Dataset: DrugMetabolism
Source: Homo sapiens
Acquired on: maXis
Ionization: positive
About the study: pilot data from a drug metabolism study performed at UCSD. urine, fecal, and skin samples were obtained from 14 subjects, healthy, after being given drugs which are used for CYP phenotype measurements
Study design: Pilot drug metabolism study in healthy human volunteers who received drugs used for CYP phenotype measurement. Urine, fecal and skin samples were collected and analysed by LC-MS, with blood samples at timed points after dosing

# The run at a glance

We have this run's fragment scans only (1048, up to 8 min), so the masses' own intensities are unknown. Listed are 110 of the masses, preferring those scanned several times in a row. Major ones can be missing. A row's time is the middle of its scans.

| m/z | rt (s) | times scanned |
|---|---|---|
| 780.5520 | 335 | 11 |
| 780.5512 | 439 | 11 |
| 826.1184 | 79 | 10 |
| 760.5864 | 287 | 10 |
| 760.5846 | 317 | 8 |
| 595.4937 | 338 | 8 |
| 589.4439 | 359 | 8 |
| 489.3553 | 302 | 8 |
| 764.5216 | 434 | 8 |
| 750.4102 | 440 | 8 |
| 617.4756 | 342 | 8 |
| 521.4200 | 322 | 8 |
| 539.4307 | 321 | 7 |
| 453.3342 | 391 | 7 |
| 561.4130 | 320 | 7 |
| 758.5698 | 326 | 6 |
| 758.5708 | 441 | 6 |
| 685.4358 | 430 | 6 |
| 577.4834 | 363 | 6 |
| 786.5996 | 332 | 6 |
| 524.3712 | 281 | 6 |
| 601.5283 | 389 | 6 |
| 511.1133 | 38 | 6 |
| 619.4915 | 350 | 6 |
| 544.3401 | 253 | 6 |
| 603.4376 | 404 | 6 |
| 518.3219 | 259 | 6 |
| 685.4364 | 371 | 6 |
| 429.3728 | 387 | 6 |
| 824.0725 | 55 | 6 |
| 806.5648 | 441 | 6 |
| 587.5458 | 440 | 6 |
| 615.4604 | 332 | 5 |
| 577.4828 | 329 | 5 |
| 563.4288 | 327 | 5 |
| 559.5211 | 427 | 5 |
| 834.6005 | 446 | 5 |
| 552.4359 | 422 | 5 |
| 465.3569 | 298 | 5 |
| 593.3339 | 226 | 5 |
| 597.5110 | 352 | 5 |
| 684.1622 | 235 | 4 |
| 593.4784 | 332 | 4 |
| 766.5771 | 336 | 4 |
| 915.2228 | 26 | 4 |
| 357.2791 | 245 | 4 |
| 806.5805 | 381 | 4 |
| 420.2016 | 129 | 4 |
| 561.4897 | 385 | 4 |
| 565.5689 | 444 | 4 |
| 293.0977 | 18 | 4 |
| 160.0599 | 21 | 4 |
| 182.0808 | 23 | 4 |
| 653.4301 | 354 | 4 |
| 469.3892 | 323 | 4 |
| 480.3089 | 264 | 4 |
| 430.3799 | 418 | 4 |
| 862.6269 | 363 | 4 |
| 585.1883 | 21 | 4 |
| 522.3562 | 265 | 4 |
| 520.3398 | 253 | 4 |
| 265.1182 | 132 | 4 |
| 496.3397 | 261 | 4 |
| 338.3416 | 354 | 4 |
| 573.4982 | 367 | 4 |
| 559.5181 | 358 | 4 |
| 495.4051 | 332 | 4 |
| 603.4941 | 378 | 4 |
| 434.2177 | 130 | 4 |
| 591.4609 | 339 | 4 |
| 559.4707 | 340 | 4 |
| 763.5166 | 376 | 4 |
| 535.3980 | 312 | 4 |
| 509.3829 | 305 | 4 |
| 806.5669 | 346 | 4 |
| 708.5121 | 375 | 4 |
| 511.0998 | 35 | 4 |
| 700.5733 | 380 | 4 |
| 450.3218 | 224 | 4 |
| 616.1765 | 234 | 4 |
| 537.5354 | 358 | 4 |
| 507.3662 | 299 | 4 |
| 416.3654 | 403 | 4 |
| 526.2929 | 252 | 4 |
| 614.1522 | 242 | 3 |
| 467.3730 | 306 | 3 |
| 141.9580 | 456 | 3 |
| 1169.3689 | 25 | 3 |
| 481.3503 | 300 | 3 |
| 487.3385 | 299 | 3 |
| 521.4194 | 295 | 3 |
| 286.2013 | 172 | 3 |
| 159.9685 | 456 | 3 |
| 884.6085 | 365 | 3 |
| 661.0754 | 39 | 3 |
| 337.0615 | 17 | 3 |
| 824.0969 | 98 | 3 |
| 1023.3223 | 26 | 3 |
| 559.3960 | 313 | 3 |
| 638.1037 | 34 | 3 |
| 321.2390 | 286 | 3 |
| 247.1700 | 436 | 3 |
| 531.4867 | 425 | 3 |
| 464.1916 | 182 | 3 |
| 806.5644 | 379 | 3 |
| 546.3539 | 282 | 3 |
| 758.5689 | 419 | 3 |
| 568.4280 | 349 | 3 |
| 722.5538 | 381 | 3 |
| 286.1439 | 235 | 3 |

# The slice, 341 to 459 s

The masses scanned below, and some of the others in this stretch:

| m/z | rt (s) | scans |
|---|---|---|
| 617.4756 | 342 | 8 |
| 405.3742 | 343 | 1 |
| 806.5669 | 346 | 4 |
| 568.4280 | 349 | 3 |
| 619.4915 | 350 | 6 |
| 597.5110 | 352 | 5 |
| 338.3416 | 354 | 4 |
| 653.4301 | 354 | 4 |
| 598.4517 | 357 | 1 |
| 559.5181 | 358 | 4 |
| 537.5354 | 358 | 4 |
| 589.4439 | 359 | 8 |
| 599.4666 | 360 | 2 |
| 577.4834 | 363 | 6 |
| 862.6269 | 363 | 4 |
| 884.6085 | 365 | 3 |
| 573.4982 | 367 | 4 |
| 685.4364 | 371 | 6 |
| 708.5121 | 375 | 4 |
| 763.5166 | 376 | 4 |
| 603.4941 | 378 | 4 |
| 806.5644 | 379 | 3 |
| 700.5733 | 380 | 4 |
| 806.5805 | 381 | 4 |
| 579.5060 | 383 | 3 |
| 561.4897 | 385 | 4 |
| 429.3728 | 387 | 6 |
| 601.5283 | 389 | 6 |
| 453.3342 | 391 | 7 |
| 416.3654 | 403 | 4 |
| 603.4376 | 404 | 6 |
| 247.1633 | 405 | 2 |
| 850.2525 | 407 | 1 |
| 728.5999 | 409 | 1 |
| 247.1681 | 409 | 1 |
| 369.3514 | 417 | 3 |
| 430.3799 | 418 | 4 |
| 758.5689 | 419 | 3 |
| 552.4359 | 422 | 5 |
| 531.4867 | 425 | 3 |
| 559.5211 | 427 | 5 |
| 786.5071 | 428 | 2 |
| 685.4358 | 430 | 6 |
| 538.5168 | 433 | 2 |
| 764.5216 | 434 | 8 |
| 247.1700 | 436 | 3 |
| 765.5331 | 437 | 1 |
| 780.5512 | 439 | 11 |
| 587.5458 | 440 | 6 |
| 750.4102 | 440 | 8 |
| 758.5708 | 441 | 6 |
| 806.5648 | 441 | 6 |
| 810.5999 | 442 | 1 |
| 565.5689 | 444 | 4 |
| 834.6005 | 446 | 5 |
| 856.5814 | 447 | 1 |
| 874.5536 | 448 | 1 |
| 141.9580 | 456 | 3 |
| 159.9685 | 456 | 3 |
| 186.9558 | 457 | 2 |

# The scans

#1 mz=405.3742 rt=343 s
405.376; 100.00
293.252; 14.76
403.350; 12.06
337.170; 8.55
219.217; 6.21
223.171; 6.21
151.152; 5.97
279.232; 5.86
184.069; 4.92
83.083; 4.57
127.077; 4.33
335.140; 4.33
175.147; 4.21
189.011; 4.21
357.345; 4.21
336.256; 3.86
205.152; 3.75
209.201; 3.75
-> Not annotated.

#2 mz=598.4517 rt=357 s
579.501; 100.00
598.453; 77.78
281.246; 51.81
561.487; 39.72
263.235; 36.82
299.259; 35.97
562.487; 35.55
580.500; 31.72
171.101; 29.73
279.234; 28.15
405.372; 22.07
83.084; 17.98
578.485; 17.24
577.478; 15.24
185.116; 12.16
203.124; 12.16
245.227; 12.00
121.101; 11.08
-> Low-mass fragments fit 171.101 C9H15O3+, 121.101 C9H13+.

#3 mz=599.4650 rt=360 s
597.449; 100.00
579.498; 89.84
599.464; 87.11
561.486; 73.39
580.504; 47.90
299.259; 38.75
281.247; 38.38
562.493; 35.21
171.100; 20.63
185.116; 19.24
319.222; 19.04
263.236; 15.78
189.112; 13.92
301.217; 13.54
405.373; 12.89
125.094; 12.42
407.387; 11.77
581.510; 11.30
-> Ion formula probably C36H64NaO5+. Another ion of the same compound would help confirm this.

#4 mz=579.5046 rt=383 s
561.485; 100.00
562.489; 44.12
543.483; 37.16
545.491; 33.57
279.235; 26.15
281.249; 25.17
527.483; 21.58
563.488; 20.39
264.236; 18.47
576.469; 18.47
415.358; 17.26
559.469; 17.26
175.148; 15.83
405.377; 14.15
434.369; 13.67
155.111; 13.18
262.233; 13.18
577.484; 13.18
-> Neutral losses: 2 H2O to 543.483.

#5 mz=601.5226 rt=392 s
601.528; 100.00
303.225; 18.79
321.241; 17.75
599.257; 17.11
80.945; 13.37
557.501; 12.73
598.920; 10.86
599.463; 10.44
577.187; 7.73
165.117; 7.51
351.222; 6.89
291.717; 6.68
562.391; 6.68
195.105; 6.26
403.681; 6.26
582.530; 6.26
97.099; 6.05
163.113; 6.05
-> No confident match or formula.

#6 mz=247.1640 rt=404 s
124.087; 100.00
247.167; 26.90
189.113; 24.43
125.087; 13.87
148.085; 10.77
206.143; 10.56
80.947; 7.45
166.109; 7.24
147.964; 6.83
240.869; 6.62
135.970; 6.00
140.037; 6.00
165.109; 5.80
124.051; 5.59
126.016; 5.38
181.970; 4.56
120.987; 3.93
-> Possibly a dimer of the ion at 124.087. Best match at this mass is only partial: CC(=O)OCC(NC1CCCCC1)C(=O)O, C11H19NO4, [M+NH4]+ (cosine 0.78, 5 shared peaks).

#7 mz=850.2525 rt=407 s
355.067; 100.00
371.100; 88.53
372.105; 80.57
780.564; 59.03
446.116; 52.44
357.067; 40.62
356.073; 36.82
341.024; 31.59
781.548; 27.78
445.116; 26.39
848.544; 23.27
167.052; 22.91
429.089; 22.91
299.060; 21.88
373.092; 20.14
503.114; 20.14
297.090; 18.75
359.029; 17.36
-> Likely siloxane background ion. This scan alone may not settle the call. Confidence 0.93.

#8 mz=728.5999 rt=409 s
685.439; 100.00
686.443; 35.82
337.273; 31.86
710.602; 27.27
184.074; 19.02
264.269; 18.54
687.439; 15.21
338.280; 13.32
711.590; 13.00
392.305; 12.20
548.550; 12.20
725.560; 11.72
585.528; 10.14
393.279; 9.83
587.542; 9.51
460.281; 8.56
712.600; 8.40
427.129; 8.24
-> Ion formula probably C42H82NO8+. This scan alone may not settle the call. Some main peaks are unassigned, so the spectrum may be mixed.

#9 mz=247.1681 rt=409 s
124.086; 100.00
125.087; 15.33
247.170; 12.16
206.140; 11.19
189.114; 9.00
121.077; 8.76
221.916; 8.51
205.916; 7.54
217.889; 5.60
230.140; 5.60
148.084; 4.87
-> Ion formula probably C16H23O2+. This scan alone may not settle the call. Some main peaks are unassigned, so the spectrum may be mixed.

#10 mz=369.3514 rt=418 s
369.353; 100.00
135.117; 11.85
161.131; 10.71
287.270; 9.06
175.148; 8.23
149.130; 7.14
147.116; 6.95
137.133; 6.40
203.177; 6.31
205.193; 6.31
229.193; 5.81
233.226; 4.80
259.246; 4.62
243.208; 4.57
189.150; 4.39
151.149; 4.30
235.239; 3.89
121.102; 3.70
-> Low-mass fragments fit 161.131 C12H17+, 147.116 C11H15+, 137.133 C10H17+.

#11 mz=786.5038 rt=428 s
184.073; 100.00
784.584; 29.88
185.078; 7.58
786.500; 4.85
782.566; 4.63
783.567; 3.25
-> Ion formula probably C43H74NNaO8P+. Confidence 0.81. Class: Glycerophospholipids.

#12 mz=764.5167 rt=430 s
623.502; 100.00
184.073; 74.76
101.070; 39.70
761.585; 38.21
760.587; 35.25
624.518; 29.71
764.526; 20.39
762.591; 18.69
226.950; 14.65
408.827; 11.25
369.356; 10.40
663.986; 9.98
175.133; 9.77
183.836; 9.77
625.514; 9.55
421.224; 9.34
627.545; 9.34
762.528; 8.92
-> Ion formula probably C41H76NNaO8P+. This scan alone may not settle the call.

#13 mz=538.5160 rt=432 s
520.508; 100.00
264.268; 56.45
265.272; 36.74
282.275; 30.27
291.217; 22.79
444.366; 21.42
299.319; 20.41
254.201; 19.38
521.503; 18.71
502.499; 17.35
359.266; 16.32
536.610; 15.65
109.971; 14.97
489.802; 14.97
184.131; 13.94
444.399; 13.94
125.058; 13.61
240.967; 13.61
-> Composition C34H68NO3+; not identified further. This scan alone may not settle the call. Some main peaks are unassigned, so the spectrum may be mixed.

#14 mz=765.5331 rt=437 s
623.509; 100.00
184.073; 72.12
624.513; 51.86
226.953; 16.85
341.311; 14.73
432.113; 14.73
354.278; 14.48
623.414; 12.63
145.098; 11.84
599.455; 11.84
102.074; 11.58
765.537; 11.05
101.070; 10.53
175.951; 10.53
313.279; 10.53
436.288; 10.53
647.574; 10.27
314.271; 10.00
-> Neutral losses: C2H8NO4P to 624.513. Low-mass fragments fit 101.070 C4H9N2O+.

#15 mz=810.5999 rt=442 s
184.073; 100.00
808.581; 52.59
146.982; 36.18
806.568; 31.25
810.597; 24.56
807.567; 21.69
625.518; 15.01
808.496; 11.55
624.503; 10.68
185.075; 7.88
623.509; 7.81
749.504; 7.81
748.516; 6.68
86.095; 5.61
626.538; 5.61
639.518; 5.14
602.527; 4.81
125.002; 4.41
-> C46H85NO8P+; most likely C46H84NO8P as [M+H]+. No structure assigned.

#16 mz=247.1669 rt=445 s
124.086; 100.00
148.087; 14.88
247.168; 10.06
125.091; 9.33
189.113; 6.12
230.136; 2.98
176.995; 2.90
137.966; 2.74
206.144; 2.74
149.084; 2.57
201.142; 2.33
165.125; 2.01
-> Ion formula probably C12H19N6+. This scan alone may not settle the call. Confidence 0.86.
Peak assignments: 247.168 precursor; 189.113 C10H13N4+ (C2H6N2 lost); 124.086 C6H10N3+

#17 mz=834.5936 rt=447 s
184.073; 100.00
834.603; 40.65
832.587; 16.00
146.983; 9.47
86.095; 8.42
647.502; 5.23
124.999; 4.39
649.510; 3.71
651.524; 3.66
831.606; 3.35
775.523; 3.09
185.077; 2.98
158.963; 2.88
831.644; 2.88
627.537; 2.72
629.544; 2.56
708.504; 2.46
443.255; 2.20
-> Ion formula probably C46H86NNaO8P+. Confidence 0.86. Class: Glycerophospholipids. Another ion of the same compound would help confirm this.
Peak assignments: 834.603 precursor; 647.502 C43H67O4+; 146.983 C4H4O4P+; 86.095 C5H12N+

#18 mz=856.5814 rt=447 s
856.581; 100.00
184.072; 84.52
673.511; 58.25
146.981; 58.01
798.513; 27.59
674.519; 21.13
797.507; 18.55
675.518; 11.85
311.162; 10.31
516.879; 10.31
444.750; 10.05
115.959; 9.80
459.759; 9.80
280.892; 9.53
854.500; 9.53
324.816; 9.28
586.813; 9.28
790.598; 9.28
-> Ion formula probably C48H84NNaO8P+. Confidence 0.74. Class: Glycerophospholipids.
Peak assignments: 856.581 precursor; 798.513 C45H76NaO8P+•; 797.507 C45H75NaO8P+ (C3H9N lost); 311.162 C20H23O3+; 146.981 C2H5NaO4P+

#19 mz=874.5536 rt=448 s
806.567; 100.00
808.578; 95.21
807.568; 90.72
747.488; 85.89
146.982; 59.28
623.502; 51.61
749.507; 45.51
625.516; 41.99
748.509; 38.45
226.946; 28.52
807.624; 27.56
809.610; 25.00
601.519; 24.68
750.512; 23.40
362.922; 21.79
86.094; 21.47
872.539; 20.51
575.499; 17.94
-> Ion formula probably C47H82NNaO10P+. Another ion of the same compound would help confirm this.

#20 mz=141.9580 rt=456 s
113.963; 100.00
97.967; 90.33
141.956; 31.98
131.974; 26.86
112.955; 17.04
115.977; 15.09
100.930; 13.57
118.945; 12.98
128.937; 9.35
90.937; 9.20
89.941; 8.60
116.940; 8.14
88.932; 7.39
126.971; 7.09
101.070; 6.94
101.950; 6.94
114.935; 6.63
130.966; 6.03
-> Likely inorganic or metal-containing ion. Confidence 0.80.

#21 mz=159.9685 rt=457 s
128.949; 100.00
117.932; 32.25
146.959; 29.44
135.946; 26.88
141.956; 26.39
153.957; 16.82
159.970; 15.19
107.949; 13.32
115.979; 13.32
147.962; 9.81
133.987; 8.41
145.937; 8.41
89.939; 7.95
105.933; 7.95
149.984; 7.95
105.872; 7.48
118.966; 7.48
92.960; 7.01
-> Likely inorganic or metal-containing ion. Confidence 0.80.

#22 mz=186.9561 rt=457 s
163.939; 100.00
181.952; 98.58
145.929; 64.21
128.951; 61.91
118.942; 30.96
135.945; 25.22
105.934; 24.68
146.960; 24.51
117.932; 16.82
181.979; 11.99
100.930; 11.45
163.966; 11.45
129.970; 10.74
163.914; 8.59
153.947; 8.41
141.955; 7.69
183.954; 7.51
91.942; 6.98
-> Likely inorganic or metal-containing ion. Confidence 0.80.

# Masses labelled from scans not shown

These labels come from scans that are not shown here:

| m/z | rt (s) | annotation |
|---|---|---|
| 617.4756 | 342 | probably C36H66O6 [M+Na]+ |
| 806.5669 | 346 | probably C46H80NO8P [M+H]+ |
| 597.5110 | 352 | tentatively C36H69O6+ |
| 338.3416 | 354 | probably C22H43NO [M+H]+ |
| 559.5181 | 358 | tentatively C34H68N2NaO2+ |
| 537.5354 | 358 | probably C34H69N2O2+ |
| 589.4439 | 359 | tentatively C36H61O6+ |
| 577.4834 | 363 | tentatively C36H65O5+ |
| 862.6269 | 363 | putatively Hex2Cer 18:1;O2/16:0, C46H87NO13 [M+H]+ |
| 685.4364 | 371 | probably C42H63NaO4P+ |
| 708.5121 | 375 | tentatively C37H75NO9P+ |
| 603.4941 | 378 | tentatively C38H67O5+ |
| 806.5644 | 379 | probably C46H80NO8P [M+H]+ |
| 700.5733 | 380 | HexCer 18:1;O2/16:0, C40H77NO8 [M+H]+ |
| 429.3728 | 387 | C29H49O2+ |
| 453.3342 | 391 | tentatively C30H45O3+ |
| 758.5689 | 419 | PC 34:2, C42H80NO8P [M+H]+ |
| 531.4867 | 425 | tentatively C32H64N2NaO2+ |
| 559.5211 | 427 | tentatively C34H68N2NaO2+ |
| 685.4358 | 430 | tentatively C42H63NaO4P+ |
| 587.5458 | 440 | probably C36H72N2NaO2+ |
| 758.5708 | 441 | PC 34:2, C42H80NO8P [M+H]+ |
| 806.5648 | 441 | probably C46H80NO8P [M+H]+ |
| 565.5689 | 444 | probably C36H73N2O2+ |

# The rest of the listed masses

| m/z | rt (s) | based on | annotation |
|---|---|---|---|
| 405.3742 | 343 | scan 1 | unknown |
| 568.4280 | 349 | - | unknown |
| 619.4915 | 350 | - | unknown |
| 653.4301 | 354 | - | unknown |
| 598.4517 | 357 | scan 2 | unknown |
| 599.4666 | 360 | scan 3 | tentatively C36H64NaO5+ |
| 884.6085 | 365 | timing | probably [M+Na]+ of the molecule that gives 862.6269 (putatively Hex2Cer 18:1;O2/16:0) |
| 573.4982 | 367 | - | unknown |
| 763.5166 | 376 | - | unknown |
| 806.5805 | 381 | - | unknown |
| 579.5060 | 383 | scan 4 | unknown |
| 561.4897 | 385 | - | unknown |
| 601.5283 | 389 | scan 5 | unknown |
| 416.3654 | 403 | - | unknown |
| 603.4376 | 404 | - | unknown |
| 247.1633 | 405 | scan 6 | unknown |
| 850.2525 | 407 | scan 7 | probably a siloxane background ion |
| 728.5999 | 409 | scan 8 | tentatively C42H82NO8+ (the spectrum may be mixed) |
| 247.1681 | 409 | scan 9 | tentatively C16H23O2+ (the spectrum may be mixed) |
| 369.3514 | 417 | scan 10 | unknown |
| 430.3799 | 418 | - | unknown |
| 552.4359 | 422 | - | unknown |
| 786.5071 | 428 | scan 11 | tentatively C43H74NNaO8P+ |
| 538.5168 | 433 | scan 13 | probably C34H68NO3+ (the spectrum may be mixed) |
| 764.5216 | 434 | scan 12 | tentatively C41H76NNaO8P+ |
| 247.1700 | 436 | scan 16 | tentatively C12H19N6+ |
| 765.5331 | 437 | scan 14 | unknown |
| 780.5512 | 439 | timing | probably [M+Na]+ of the molecule that gives 758.5708 (PC 34:2) |
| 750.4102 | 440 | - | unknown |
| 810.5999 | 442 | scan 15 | probably C46H84NO8P [M+H]+ |
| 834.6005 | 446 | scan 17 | tentatively C46H86NNaO8P+ |
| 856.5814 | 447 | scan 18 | tentatively C48H84NNaO8P+ |
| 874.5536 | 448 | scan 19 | tentatively C47H82NNaO10P+ |
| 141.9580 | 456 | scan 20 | probably an inorganic or metal-containing ion |
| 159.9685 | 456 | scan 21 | probably an inorganic or metal-containing ion |
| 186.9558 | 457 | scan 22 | probably an inorganic or metal-containing ion |

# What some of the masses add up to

- At 363 s, 2 masses probably come from one molecule, putatively Hex2Cer 18:1;O2/16:0 (C46H87NO13): 862.6269 [M+H]+ and 884.6085 [M+Na]+.
- At 441 s, 2 masses probably come from one molecule, PC 34:2 (C42H80NO8P): 758.5708 [M+H]+ and 780.5512 [M+Na]+.